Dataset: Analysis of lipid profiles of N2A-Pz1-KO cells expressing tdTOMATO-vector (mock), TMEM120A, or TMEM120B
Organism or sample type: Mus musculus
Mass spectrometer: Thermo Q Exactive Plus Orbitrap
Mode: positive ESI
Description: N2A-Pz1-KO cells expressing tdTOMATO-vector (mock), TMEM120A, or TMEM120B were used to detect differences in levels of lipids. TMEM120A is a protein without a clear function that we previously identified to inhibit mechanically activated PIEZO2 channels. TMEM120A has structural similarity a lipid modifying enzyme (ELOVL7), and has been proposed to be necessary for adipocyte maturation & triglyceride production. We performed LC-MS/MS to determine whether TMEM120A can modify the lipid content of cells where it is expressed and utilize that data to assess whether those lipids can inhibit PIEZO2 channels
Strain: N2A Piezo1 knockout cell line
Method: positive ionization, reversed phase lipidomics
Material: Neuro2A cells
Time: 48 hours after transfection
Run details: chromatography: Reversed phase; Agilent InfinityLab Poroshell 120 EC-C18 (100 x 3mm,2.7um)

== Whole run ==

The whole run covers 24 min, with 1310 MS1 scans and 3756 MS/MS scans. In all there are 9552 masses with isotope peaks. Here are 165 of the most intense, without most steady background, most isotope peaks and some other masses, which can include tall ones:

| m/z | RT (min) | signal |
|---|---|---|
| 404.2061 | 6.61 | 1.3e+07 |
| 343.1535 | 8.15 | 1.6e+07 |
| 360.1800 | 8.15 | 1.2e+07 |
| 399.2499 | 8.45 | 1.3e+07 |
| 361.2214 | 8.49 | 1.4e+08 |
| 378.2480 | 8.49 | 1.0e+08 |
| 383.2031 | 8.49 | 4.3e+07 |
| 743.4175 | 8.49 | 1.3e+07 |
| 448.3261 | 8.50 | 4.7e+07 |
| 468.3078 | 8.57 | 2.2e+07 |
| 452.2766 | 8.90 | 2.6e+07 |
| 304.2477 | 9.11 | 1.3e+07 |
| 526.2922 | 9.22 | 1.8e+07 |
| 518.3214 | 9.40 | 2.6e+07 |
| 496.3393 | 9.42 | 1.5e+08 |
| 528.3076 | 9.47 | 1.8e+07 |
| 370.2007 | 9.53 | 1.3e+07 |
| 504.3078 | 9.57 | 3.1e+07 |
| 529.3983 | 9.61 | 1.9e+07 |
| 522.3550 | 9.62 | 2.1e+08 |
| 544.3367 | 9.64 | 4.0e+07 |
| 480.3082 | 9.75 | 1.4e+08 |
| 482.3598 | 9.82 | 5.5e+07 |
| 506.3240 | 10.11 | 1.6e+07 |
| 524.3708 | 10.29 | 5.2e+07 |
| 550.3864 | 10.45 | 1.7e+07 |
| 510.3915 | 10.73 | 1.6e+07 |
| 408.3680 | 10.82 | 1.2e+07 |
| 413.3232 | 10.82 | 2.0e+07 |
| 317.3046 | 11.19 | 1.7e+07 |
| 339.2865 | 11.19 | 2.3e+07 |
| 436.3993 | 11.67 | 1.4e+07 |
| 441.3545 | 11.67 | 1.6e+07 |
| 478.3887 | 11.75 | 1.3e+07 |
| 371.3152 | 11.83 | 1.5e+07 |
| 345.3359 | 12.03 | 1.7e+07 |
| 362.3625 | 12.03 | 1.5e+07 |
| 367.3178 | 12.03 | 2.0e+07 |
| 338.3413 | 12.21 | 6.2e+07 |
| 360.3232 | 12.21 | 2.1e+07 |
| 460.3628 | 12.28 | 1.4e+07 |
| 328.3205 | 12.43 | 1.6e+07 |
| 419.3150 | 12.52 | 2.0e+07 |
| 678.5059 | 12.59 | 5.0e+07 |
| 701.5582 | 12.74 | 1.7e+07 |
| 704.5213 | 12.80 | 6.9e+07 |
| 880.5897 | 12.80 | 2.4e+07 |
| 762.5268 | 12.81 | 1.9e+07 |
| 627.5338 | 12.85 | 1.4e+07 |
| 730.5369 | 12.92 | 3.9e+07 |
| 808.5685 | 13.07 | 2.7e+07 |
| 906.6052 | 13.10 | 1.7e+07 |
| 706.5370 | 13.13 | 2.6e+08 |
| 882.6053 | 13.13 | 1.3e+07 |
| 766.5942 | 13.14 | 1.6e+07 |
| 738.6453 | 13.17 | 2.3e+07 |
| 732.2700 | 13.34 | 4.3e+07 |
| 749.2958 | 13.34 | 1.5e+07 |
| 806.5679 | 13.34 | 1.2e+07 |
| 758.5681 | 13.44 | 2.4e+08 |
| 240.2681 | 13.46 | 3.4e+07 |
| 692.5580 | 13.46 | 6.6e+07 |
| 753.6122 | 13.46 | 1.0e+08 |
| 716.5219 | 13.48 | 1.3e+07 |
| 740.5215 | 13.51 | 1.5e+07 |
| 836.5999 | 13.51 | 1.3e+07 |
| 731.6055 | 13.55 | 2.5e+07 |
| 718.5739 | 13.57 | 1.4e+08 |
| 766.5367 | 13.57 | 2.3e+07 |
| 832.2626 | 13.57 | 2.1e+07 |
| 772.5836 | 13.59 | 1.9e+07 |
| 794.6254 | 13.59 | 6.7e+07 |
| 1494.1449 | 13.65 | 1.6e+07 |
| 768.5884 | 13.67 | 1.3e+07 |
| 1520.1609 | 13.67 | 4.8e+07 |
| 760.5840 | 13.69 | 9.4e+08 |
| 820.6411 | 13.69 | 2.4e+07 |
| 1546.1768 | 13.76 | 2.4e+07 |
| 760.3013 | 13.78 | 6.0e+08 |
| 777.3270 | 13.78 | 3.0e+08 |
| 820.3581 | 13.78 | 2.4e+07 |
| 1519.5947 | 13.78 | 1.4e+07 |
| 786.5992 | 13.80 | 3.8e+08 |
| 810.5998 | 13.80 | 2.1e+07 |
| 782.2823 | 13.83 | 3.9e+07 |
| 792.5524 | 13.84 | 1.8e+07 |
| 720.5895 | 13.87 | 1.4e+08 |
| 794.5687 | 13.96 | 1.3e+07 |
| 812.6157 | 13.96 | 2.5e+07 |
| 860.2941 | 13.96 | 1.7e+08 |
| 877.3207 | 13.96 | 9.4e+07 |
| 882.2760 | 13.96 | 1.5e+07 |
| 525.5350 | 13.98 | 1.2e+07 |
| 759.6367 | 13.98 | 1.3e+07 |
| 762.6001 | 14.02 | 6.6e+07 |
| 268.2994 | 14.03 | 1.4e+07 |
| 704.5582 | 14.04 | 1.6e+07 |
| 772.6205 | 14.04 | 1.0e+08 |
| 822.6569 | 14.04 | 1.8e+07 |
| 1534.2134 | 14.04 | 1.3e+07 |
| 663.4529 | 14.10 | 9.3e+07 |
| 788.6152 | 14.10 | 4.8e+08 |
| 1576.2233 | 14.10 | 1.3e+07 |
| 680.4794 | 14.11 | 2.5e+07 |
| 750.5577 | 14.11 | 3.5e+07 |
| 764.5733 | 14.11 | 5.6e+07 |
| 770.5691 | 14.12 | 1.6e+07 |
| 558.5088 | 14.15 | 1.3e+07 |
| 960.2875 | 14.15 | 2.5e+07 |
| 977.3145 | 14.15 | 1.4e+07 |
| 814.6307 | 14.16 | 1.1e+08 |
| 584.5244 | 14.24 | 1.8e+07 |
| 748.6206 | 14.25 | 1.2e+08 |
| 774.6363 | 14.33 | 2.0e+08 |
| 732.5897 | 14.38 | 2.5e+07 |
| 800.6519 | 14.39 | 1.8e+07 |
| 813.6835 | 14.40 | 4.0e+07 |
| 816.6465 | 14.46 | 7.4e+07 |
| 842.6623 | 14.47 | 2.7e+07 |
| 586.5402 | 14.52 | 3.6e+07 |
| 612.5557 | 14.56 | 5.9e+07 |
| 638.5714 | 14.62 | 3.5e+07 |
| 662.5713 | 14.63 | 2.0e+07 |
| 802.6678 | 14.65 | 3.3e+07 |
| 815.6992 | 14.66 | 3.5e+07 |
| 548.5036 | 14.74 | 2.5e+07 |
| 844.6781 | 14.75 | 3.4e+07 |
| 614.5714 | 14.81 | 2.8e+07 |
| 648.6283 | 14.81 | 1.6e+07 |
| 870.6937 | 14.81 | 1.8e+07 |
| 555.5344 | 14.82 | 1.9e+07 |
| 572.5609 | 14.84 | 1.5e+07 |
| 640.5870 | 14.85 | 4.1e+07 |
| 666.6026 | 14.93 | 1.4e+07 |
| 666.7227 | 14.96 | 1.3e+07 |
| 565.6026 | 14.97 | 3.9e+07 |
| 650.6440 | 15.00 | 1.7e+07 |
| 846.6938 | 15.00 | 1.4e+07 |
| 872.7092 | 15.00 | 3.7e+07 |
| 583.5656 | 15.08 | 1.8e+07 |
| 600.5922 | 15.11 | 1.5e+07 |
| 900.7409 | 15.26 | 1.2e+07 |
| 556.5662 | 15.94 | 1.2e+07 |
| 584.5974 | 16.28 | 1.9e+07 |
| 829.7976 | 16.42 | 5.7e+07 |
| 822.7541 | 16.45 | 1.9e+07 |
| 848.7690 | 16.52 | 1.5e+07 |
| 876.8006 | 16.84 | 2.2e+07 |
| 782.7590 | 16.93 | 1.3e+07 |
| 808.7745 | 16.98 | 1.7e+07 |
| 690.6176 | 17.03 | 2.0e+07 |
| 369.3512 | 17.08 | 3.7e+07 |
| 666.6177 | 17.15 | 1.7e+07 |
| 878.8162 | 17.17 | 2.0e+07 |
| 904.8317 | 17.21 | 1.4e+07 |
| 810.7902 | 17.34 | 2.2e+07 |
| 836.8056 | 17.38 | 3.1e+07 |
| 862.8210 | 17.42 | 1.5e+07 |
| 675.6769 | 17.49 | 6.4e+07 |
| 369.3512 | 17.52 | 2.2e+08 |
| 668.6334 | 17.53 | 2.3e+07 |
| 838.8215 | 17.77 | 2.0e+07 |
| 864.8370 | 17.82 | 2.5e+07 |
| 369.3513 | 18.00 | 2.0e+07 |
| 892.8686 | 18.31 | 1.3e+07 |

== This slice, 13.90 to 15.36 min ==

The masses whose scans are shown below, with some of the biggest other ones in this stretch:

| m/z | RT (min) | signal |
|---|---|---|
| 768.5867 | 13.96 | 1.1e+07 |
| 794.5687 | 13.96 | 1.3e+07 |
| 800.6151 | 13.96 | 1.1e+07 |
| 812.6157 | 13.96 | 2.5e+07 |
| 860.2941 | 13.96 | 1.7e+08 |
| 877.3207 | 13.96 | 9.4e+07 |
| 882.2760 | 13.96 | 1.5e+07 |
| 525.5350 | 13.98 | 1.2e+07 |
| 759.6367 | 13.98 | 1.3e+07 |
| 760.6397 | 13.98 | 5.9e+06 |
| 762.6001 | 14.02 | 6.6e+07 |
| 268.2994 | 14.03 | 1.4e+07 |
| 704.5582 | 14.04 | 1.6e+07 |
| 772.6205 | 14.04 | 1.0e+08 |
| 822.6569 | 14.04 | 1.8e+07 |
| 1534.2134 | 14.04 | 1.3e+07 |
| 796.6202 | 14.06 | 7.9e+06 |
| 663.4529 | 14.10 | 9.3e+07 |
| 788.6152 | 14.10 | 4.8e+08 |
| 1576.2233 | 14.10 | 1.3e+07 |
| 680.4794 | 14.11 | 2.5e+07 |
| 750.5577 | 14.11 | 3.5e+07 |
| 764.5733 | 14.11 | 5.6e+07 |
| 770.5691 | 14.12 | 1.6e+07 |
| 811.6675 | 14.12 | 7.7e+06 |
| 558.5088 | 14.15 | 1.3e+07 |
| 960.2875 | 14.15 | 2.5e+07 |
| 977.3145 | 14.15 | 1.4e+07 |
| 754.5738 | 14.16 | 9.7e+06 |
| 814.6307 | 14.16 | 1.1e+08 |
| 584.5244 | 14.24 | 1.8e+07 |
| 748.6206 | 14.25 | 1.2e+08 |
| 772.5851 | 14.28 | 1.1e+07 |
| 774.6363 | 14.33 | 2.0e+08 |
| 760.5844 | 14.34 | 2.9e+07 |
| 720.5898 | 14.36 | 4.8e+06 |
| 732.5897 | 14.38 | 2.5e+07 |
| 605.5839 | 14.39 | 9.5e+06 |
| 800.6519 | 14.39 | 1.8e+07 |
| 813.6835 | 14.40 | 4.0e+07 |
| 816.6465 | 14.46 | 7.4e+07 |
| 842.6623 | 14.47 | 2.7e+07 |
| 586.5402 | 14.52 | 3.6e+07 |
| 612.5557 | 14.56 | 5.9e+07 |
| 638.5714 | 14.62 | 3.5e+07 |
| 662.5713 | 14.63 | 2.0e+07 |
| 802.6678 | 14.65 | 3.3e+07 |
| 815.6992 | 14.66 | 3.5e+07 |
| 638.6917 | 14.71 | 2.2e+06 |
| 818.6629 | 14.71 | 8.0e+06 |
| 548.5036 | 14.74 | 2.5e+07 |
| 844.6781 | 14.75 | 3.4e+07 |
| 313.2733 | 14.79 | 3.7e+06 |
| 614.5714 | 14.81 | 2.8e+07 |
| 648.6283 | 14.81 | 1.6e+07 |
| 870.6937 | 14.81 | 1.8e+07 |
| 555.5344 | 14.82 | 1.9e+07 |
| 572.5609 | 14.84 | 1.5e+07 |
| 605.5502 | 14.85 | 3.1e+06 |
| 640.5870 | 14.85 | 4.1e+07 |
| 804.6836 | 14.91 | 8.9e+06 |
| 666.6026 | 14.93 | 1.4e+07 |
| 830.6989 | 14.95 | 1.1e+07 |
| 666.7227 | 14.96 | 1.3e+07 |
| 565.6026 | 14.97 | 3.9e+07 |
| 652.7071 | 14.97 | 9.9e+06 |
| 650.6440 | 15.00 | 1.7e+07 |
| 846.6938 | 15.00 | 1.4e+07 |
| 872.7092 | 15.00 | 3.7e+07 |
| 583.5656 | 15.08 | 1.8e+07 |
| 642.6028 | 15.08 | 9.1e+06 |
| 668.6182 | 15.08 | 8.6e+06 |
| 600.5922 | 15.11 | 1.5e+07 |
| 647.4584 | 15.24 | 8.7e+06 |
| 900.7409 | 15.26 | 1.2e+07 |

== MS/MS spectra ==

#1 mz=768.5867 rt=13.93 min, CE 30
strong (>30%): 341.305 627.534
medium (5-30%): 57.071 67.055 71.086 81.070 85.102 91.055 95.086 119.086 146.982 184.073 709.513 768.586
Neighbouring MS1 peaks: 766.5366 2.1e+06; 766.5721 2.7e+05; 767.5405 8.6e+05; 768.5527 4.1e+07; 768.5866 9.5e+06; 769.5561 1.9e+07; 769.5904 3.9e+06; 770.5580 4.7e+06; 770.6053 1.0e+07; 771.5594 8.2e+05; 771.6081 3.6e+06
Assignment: Best ion formula, uncertain: C44H83NO7P+. This scan alone may not settle the call. The spectrum may be mixed.

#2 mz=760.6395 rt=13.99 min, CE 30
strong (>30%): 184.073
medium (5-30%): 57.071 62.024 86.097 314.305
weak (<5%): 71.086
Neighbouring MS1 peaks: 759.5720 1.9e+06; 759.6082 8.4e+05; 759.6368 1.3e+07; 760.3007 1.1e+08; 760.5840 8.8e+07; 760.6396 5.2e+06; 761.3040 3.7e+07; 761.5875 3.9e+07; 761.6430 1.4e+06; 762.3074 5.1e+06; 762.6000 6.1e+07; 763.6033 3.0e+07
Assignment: [M+H]+ of SM 38:1;O2, C43H87N2O6P. What was isolated is the M+1 isotope of that ion. Estimated probability 0.93. The spectrum may be mixed.

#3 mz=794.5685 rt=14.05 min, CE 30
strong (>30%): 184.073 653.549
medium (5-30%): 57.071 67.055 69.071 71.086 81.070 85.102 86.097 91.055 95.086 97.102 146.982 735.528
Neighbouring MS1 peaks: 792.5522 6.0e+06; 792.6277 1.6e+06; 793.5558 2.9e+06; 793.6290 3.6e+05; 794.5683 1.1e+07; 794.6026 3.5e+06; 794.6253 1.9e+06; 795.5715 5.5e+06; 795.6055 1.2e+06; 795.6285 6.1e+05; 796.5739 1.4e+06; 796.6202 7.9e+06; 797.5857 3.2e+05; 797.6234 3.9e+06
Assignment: The ion is C45H81NO8P+. Estimated probability 0.95. Likely class: Glycerophospholipids.
Fragment ions:
57.071 = C4H9+
67.055 = C5H7+
69.071 = C5H9+
71.086 = C5H11+
81.070 = C6H9+
85.102 = C6H13+
86.097 = C5H12N+
91.055 = C7H7+
95.086 = C7H11+
97.102 = C7H13+
184.073 = C5H15NO4P+

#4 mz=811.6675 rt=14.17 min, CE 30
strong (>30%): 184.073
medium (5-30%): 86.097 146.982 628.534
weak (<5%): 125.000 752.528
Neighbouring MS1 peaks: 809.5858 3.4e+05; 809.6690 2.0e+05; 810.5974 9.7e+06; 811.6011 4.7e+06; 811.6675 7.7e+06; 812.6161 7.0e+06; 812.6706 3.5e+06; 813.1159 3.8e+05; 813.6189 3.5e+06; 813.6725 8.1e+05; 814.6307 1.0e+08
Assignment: Probably SM 42:3;O2, C47H91N2O6P, as [M+H]+. Estimated probability 0.76.
Fragment ions:
86.097 = C5H12N+
125.000 = C2H6O4P+
184.073 = C5H15NO4P+

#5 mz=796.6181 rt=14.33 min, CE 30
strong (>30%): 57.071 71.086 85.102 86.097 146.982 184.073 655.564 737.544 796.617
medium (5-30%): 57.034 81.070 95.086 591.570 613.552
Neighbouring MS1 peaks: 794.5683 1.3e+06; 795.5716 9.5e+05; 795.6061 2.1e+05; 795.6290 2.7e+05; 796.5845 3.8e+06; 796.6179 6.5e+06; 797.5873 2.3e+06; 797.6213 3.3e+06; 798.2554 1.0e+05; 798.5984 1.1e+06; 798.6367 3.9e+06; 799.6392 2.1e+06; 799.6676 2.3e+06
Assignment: [M+Na]+ of PC O-36:1, C44H88NO7P. Another ion of the same compound would help confirm this. Estimated probability 0.91.
Fragment ions:
57.034 = C3H5O+
57.071 = C4H9+
71.086 = C5H11+
81.070 = C6H9+
85.102 = C6H13+
86.097 = C5H12N+
95.086 = C7H11+
146.982 = C2H5NaO4P+
591.570 = C37H76NaO3+
796.617 = C44H88NNaO7P+ precursor

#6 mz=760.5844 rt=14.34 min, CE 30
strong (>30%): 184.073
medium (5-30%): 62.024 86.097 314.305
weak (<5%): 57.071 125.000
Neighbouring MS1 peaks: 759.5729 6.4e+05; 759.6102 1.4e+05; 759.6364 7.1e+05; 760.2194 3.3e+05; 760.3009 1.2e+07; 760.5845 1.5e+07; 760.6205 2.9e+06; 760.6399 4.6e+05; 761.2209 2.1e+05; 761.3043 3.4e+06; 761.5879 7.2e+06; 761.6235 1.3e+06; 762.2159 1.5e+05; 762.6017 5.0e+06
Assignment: Lipid: PC 34:1 (C42H82NO8P, [M+H]+).
Fragment ions:
57.071 = C4H9+
62.024 = CH4NO2+
86.097 = C5H12N+
125.000 = C2H6O4P+
184.073 = C5H15NO4P+

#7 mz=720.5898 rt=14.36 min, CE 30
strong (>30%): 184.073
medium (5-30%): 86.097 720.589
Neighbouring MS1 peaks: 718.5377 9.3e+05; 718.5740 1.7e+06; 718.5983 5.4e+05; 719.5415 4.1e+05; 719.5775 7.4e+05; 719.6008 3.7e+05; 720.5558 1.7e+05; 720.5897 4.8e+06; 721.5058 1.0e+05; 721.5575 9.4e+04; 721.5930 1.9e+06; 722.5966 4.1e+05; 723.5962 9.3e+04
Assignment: [M+H]+ of PC O-32:0, C40H82NO7P (rule-based lipid annotation). Sum composition; the individual chains are not resolved.
Fragment ions:
86.097 = C5H12N+
184.073 = C5H15NO4P+
720.589 = C40H83NO7P+ precursor

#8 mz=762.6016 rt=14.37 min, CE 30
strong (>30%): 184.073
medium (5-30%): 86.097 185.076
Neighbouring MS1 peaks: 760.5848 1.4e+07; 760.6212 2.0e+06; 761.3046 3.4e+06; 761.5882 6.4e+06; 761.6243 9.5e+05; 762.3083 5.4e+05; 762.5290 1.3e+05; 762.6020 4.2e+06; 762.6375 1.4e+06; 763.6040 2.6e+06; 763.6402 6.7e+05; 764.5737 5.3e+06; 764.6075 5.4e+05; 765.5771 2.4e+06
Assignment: Fragments are those of a phosphatidylcholine. Mass fits PC 34:0, C42H84NO8P, as [M+H]+.
Fragment ions:
86.097 = C5H12N+
184.073 = C5H15NO4P+

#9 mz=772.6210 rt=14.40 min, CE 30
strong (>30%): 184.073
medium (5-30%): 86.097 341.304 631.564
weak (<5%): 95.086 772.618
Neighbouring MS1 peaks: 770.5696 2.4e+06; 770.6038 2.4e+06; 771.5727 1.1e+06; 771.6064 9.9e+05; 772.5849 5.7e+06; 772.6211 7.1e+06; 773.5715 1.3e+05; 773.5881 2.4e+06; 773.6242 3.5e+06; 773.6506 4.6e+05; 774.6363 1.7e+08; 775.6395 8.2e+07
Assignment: [M+H]+ of PC O-36:2, C44H86NO7P (rule-based lipid annotation).
Fragment ions:
86.097 = C5H12N+
95.086 = C7H11+
184.073 = C5H15NO4P+
772.618 = C44H87NO7P+ precursor

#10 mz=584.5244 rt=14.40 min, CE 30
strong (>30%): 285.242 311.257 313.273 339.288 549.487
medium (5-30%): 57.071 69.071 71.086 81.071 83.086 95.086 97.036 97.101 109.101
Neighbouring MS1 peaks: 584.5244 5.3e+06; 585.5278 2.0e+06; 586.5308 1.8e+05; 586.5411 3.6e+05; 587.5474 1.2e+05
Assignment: diacylglycerol; DG 32:1; C35H66O5; [M+NH4]+. Only the total of carbons and double bonds is known.
Fragment ions:
57.071 = C4H9+
69.071 = C5H9+
71.086 = C5H11+
81.071 = C6H9+
83.086 = C6H11+
95.086 = C7H11+
97.101 = C7H13+
109.101 = C8H13+

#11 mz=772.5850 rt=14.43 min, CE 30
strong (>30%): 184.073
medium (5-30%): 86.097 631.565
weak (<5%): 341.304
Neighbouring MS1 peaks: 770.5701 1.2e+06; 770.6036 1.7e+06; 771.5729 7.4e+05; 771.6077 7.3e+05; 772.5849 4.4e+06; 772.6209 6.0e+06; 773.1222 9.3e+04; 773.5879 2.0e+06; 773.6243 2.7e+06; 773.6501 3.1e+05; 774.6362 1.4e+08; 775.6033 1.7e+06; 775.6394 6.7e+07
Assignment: The ion is C43H83NO8P+. Estimated probability 1.00.
Fragment ions:
86.097 = C5H12N+
184.073 = C5H15NO4P+

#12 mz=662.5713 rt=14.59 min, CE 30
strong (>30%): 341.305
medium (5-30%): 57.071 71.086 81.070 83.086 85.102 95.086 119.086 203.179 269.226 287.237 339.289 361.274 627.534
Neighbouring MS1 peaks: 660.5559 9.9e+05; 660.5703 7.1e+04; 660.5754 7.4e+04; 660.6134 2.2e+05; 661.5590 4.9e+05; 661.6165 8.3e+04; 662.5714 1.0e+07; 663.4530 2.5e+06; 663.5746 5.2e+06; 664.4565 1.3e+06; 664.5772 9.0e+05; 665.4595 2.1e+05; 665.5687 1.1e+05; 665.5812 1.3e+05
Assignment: Level 3: DG 38:4 | C41H72O5 | [M+NH4]+.
Fragment ions:
57.071 = C4H9+
71.086 = C5H11+
81.070 = C6H9+
83.086 = C6H11+
85.102 = C6H13+
95.086 = C7H11+
119.086 = C9H11+
203.179 = C15H23+
361.274 = C23H37O3+

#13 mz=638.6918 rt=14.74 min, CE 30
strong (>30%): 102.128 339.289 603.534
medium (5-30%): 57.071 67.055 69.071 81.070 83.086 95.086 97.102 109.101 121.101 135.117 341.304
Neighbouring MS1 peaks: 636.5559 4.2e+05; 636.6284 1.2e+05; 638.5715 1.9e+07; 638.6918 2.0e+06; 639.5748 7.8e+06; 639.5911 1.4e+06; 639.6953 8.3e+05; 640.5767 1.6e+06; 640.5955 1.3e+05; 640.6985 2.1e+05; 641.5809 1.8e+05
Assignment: Low-mass fragments fit 135.117 C10H15+, 121.101 C9H13+, 109.101 C8H13+, 102.128 C6H16N+, 97.102 C7H13+, 95.086 C7H11+, 83.086 C6H11+, 81.070 C6H9+. No confident formula. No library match. The spectrum may be mixed.

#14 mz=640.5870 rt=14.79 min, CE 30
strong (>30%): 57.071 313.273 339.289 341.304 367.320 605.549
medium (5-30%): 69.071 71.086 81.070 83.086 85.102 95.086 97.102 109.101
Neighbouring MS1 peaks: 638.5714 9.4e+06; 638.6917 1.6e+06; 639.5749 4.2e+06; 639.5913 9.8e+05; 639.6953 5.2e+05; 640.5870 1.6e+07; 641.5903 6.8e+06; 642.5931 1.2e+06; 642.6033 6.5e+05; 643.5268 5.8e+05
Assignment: Lipid: DG 36:1 (C39H74O5, [M+NH4]+).
Fragment ions:
57.071 = C4H9+
69.071 = C5H9+
71.086 = C5H11+
81.070 = C6H9+
83.086 = C6H11+
85.102 = C6H13+
95.086 = C7H11+
97.102 = C7H13+
109.101 = C8H13+

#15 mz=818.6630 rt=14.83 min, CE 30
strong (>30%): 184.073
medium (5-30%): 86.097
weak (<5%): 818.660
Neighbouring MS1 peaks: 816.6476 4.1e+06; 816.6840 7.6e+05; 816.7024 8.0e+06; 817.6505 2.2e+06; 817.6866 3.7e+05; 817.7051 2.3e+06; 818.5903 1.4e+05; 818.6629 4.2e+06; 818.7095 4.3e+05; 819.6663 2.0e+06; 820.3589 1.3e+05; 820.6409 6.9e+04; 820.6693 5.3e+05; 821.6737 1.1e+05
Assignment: Fragments are those of a phosphatidylcholine. Mass fits PC 38:0, C46H92NO8P, as [M+H]+.
Fragment ions:
86.097 = C5H12N+
184.073 = C5H15NO4P+
818.660 = C46H93NO8P+ precursor

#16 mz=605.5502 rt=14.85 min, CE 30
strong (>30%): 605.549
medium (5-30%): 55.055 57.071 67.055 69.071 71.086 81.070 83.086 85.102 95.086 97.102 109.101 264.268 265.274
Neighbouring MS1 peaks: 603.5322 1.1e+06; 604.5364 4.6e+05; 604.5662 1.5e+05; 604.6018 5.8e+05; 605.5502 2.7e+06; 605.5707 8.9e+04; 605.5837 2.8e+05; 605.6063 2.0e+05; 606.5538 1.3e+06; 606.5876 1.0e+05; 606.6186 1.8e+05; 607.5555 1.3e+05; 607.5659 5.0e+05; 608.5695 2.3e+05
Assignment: Appears at about the same time as scan 14, and together they fit one molecule, C39H74O5, as [M+NH4]+ there and [M+H-H2O]+ here. So this ion is probably C39H73O4+.
Fragment ions:
55.055 = C4H7+
57.071 = C4H9+
67.055 = C5H7+
69.071 = C5H9+
71.086 = C5H11+
81.070 = C6H9+
83.086 = C6H11+
85.102 = C6H13+
95.086 = C7H11+
97.102 = C7H13+
109.101 = C8H13+
605.549 = C39H73O4+ precursor

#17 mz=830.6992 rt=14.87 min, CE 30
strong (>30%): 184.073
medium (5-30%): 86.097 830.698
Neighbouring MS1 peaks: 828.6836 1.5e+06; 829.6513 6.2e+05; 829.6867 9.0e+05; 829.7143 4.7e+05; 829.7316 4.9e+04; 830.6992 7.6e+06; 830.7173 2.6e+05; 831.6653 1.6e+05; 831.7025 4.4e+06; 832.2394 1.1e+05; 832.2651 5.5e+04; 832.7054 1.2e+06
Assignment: ether phosphatidylcholine; PC O-40:1; C48H96NO7P; [M+H]+.
Fragment ions:
86.097 = C5H12N+
184.073 = C5H15NO4P+
830.698 = C48H97NO7P+ precursor

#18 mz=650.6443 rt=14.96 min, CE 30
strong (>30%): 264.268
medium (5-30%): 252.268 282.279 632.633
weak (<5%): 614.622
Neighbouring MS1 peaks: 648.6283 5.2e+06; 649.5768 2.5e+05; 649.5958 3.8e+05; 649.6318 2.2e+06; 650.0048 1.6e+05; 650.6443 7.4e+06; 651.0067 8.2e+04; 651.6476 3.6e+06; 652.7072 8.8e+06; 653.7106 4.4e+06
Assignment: Fragments are those of a ceramide. Mass fits Cer 18:1;O2/24:0, C42H83NO3, as [M+H]+.
Fragment ions:
252.268 = C17H34N+

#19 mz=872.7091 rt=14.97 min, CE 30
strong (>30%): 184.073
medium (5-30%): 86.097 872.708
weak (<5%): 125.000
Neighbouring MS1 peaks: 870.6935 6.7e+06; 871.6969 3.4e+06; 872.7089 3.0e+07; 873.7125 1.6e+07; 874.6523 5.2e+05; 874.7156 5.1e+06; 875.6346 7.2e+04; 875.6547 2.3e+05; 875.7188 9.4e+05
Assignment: Ion C50H99NO8P+, likely [M+H]+ of C50H98NO8P; structure open. Estimated probability 1.00. Likely class: Glycerophospholipids.
Fragment ions:
86.097 = C5H12N+
125.000 = C2H6O4P+
184.073 = C5H15NO4P+
872.708 = C50H99NO8P+ precursor

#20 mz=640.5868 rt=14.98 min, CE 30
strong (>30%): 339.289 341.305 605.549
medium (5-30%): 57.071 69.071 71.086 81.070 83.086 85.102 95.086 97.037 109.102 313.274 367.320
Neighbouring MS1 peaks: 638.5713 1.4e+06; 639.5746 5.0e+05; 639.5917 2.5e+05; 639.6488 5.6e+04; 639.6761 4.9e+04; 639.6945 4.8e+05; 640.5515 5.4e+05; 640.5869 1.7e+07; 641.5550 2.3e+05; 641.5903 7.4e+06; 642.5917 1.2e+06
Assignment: DG 18:0_18:1, C39H74O5, [M+NH4]+; diacylglycerol by its class-specific fragments. Chain lengths come from the fragments; sn-positions and double-bond positions are open.
Fragment ions:
57.071 = C4H9+
69.071 = C5H9+
71.086 = C5H11+
81.070 = C6H9+
83.086 = C6H11+
85.102 = C6H13+
95.086 = C7H11+
109.102 = C8H13+
313.274 = C19H37O3+

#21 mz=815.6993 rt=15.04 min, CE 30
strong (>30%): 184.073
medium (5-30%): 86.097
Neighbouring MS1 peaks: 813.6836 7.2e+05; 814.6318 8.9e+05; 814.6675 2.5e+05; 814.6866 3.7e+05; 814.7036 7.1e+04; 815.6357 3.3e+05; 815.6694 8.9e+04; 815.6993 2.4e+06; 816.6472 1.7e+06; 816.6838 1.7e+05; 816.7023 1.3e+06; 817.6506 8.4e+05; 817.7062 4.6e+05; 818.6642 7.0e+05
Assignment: sphingomyelin; SM 42:1;O2; C47H95N2O6P; [M+H]+.
Fragment ions:
86.097 = C5H12N+
184.073 = C5H15NO4P+

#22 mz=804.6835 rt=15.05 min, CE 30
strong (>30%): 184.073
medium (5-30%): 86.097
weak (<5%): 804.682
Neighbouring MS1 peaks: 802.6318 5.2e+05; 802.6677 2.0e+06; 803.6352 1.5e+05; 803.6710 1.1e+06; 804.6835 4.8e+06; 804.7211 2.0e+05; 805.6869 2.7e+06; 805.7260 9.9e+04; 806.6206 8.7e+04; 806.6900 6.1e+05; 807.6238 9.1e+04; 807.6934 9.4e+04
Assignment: Level 3: PC O-38:0 | C46H94NO7P | [M+H]+.
Fragment ions:
86.097 = C5H12N+
184.073 = C5H15NO4P+
804.682 = C46H95NO7P+ precursor

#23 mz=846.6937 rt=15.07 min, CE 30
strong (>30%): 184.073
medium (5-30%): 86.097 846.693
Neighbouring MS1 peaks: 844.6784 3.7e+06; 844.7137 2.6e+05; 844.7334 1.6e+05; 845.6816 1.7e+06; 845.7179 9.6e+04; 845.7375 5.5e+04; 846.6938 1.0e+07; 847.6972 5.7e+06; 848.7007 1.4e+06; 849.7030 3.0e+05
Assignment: PC 40:0, C48H96NO8P, [M+H]+; phosphatidylcholine by its class-specific fragments.
Fragment ions:
86.097 = C5H12N+
184.073 = C5H15NO4P+
846.693 = C48H97NO8P+ precursor

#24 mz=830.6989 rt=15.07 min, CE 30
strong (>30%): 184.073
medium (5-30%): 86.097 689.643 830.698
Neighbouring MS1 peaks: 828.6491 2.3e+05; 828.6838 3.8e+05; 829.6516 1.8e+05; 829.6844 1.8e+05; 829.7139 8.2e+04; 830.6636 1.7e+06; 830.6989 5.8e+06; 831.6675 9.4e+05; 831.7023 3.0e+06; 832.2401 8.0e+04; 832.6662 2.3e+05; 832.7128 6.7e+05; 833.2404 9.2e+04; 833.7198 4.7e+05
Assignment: [M+H]+ of PC O-40:1, C48H96NO7P (rule-based lipid annotation). Sum composition; the individual chains are not resolved.
Fragment ions:
86.097 = C5H12N+
184.073 = C5H15NO4P+
830.698 = C48H97NO7P+ precursor

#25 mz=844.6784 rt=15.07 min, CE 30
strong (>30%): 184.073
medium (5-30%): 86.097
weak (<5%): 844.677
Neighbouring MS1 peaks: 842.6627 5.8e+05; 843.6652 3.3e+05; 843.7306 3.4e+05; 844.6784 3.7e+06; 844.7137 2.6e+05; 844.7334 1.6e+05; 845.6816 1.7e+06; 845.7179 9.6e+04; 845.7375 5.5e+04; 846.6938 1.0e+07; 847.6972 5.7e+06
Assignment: Ion C48H95NO8P+, likely [M+H]+ of C48H94NO8P; structure open. Estimated probability 1.00. Likely class: Glycerophospholipids.
Fragment ions:
86.097 = C5H12N+
184.073 = C5H15NO4P+
844.677 = C48H95NO8P+ precursor

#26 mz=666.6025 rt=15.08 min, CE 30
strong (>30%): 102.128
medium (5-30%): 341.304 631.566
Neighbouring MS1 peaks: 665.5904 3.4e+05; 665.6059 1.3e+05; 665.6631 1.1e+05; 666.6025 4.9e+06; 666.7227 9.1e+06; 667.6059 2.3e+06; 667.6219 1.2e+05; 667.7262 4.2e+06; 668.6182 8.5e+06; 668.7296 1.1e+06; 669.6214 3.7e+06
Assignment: The ion is C41H80NO5+. Estimated probability 0.99. Likely class: Glycerolipids.
Fragment ions:
631.566 = C41H75O4+ (loss of H2O + NH3)

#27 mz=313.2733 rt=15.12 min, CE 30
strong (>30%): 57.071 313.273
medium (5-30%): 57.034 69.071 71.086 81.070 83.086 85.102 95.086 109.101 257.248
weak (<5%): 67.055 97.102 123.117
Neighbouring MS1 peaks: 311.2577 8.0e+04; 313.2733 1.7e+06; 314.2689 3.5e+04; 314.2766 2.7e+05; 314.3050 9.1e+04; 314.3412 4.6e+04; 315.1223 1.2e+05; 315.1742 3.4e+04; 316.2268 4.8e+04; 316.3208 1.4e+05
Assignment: The ion is C19H37O3+. Estimated probability 1.00. Likely class: Glycerolipids. May be an in-source fragment.
Fragment ions:
57.034 = C3H5O+
57.071 = C4H9+
67.055 = C5H7+
69.071 = C5H9+
71.086 = C5H11+
81.070 = C6H9+
83.086 = C6H11+
85.102 = C6H13+
95.086 = C7H11+
97.102 = C7H13+
109.101 = C8H13+
123.117 = C9H15+ (loss of C10H22O3)
257.248 = C16H33O2+ (loss of C3H4O)
313.273 = C19H37O3+ precursor

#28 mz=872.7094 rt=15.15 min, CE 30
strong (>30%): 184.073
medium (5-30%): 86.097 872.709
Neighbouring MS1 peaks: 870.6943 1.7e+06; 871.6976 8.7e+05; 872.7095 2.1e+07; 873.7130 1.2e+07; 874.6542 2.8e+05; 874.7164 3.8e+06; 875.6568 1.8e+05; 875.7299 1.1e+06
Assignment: Ion C50H99NO8P+, likely [M+H]+ of C50H98NO8P; structure open. Estimated probability 1.00.
Fragment ions:
86.097 = C5H12N+
184.073 = C5H15NO4P+
872.709 = C50H99NO8P+ precursor

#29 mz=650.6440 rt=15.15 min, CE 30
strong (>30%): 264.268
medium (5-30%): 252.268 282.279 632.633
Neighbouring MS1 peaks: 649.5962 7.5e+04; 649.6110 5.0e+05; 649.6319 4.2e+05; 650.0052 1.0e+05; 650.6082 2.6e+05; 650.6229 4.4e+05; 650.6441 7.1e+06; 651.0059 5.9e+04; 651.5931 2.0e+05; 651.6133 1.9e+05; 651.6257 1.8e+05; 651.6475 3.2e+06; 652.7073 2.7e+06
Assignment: Fragments are those of a ceramide. Mass fits Cer 18:1;O2/24:0, C42H83NO3, as [M+H]+. Double-bond positions are not determined.

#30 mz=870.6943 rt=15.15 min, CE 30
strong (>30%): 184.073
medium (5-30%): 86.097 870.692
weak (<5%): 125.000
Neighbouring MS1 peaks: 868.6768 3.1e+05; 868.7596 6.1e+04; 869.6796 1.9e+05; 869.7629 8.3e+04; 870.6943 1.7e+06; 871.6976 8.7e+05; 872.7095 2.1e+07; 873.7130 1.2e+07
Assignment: Ion C50H97NO8P+, likely [M+H]+ of C50H96NO8P; structure open. Estimated probability 0.99. Likely class: Glycerophospholipids.
Fragment ions:
86.097 = C5H12N+
125.000 = C2H6O4P+
184.073 = C5H15NO4P+
870.692 = C50H97NO8P+ precursor

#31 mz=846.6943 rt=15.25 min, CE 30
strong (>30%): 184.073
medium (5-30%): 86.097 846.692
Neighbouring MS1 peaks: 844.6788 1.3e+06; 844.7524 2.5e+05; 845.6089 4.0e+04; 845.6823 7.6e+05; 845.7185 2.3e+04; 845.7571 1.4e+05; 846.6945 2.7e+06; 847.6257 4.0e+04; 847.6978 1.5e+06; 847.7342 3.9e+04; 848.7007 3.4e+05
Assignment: [M+H]+ of PC 40:0, C48H96NO8P (rule-based lipid annotation).
Fragment ions:
86.097 = C5H12N+
184.073 = C5H15NO4P+
846.692 = C48H97NO8P+ precursor

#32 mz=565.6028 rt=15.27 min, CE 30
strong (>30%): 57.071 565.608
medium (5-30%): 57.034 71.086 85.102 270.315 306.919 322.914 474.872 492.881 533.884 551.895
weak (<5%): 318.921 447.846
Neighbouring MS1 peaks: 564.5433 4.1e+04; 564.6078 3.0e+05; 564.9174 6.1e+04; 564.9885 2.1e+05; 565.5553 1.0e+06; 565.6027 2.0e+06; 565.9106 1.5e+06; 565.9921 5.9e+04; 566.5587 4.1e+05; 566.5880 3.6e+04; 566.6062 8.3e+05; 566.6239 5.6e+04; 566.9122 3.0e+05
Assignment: Ion C37H77N2O+, likely [M+H]+ of C37H76N2O; structure open. Estimated probability 0.96.
Fragment ions:
57.034 = C3H5O+
57.071 = C4H9+
71.086 = C5H11+
85.102 = C6H13+
565.608 = C37H77N2O+ precursor
Structure candidates for C37H76N2O [M+H]+, most likely first:
1,3-dioctadecylurea, CCCCCCCCCCCCCCCCCCNC(=O)NCCCCCCCCCCCCCCCCCC (50%)
something else (50%)

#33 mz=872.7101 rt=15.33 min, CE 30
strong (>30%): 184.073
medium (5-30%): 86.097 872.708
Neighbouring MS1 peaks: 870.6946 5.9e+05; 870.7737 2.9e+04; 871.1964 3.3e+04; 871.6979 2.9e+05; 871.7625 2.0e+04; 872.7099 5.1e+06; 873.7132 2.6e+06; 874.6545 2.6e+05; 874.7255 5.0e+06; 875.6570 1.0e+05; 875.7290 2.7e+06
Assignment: Ion C50H99NO8P+, likely [M+H]+ of C50H98NO8P; structure open. Estimated probability 1.00. Likely class: Glycerophospholipids.
Fragment ions:
86.097 = C5H12N+
184.073 = C5H15NO4P+
872.708 = C50H99NO8P+ precursor

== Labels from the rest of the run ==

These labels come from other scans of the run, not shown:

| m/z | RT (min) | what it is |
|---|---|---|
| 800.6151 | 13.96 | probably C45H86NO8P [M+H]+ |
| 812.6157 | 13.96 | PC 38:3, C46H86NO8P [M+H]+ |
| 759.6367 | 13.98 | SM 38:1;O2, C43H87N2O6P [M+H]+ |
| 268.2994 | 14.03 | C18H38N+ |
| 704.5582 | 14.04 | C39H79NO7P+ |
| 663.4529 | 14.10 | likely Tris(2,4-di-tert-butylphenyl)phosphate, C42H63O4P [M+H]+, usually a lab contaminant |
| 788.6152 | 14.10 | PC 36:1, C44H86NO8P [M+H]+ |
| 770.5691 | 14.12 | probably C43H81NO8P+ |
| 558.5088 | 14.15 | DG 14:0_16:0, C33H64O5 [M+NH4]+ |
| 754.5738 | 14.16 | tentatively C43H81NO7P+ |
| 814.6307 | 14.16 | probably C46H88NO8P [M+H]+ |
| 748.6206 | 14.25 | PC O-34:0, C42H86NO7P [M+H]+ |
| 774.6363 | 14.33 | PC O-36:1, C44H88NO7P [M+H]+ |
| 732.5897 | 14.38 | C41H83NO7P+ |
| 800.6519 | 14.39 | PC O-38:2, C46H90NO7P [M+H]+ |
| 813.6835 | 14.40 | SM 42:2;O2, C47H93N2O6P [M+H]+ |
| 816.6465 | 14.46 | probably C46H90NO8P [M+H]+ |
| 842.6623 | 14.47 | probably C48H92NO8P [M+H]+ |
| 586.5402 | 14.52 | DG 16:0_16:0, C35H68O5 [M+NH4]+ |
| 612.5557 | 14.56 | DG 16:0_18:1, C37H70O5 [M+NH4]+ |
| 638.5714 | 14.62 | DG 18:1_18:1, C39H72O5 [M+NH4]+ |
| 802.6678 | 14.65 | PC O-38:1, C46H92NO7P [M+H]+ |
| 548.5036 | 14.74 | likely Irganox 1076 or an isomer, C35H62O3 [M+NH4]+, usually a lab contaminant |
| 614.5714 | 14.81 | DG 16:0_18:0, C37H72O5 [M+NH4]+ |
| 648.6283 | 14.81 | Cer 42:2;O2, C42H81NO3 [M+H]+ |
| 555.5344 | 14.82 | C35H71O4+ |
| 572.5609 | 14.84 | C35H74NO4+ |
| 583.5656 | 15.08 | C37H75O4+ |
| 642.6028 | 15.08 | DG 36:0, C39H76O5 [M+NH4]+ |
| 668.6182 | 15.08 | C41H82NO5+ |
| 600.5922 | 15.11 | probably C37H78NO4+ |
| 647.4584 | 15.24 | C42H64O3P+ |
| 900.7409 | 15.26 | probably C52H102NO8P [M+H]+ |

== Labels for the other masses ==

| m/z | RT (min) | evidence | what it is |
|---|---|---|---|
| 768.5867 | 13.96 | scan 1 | tentatively C44H83NO7P+ (the spectrum may be mixed) |
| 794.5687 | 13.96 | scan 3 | C45H81NO8P+ |
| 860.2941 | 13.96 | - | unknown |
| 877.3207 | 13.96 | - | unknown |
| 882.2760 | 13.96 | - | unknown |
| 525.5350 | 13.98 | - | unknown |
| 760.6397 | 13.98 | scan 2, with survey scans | probably an isotope peak of 759.6367 |
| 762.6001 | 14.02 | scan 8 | PC 34:0, C42H84NO8P [M+H]+ |
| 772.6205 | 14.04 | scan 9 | PC O-36:2, C44H86NO7P [M+H]+ |
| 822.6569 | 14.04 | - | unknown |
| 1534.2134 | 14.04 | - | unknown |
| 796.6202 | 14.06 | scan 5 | likely PC O-36:1, C44H88NO7P [M+Na]+ |
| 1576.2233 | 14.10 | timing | probably [2M+H]+ of the molecule that gives 788.6152 (PC 36:1) |
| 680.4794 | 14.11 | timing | probably [M+NH4]+ of the molecule that gives 663.4529 (likely Tris(2,4-di-tert-butylphenyl)phosphate), usually a lab contaminant |
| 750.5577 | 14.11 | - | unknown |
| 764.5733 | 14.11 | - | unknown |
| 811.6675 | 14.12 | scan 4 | likely SM 42:3;O2, C47H91N2O6P [M+H]+ |
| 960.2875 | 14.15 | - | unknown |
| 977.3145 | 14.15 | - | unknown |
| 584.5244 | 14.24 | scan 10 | DG 32:1, C35H66O5 [M+NH4]+ |
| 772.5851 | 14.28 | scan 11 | C43H83NO8P+ |
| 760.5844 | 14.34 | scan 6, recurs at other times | PC 34:1, C42H82NO8P [M+H]+ (perhaps background, or a peak's tail) |
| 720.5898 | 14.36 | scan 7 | PC O-32:0, C40H82NO7P [M+H]+ |
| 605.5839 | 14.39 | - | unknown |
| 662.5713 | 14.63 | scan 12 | DG 38:4, C41H72O5 [M+NH4]+ |
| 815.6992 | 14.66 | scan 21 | SM 42:1;O2, C47H95N2O6P [M+H]+ |
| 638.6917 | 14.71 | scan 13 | unknown |
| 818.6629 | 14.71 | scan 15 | PC 38:0, C46H92NO8P [M+H]+ |
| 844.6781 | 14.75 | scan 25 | probably C48H94NO8P [M+H]+ |
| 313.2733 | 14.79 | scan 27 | C19H37O3+ |
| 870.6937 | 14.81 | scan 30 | probably C50H96NO8P [M+H]+ |
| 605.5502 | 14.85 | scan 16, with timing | probably [M+H-H2O]+ of the molecule that gives 640.5870 (DG 36:1) |
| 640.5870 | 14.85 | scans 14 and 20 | DG 36:1, C39H74O5 [M+NH4]+ |
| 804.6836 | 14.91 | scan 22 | PC O-38:0, C46H94NO7P [M+H]+ |
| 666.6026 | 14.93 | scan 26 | C41H80NO5+ |
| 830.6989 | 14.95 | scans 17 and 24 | PC O-40:1, C48H96NO7P [M+H]+ |
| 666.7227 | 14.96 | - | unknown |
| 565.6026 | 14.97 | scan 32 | probably C37H76N2O [M+H]+ |
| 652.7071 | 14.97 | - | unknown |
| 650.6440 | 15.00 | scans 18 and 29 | Cer 18:1;O2/24:0, C42H83NO3 [M+H]+ |
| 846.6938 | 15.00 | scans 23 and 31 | PC 40:0, C48H96NO8P [M+H]+ |
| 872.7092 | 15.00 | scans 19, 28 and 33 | probably C50H98NO8P [M+H]+ |

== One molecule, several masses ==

- At 14.10 min, 2 masses probably come from one molecule, PC 36:1 (C44H86NO8P): 788.6152 [M+H]+ and 1576.2233 [2M+H]+.
- At 14.10 min, 2 masses probably come from one molecule, likely Tris(2,4-di-tert-butylphenyl)phosphate (C42H63O4P), usually a lab contaminant: 663.4529 [M+H]+ and 680.4794 [M+NH4]+.
- At 14.85 min, 2 masses probably come from one molecule, DG 36:1 (C39H74O5): 640.5870 [M+NH4]+ and 605.5502 [M+H-H2O]+.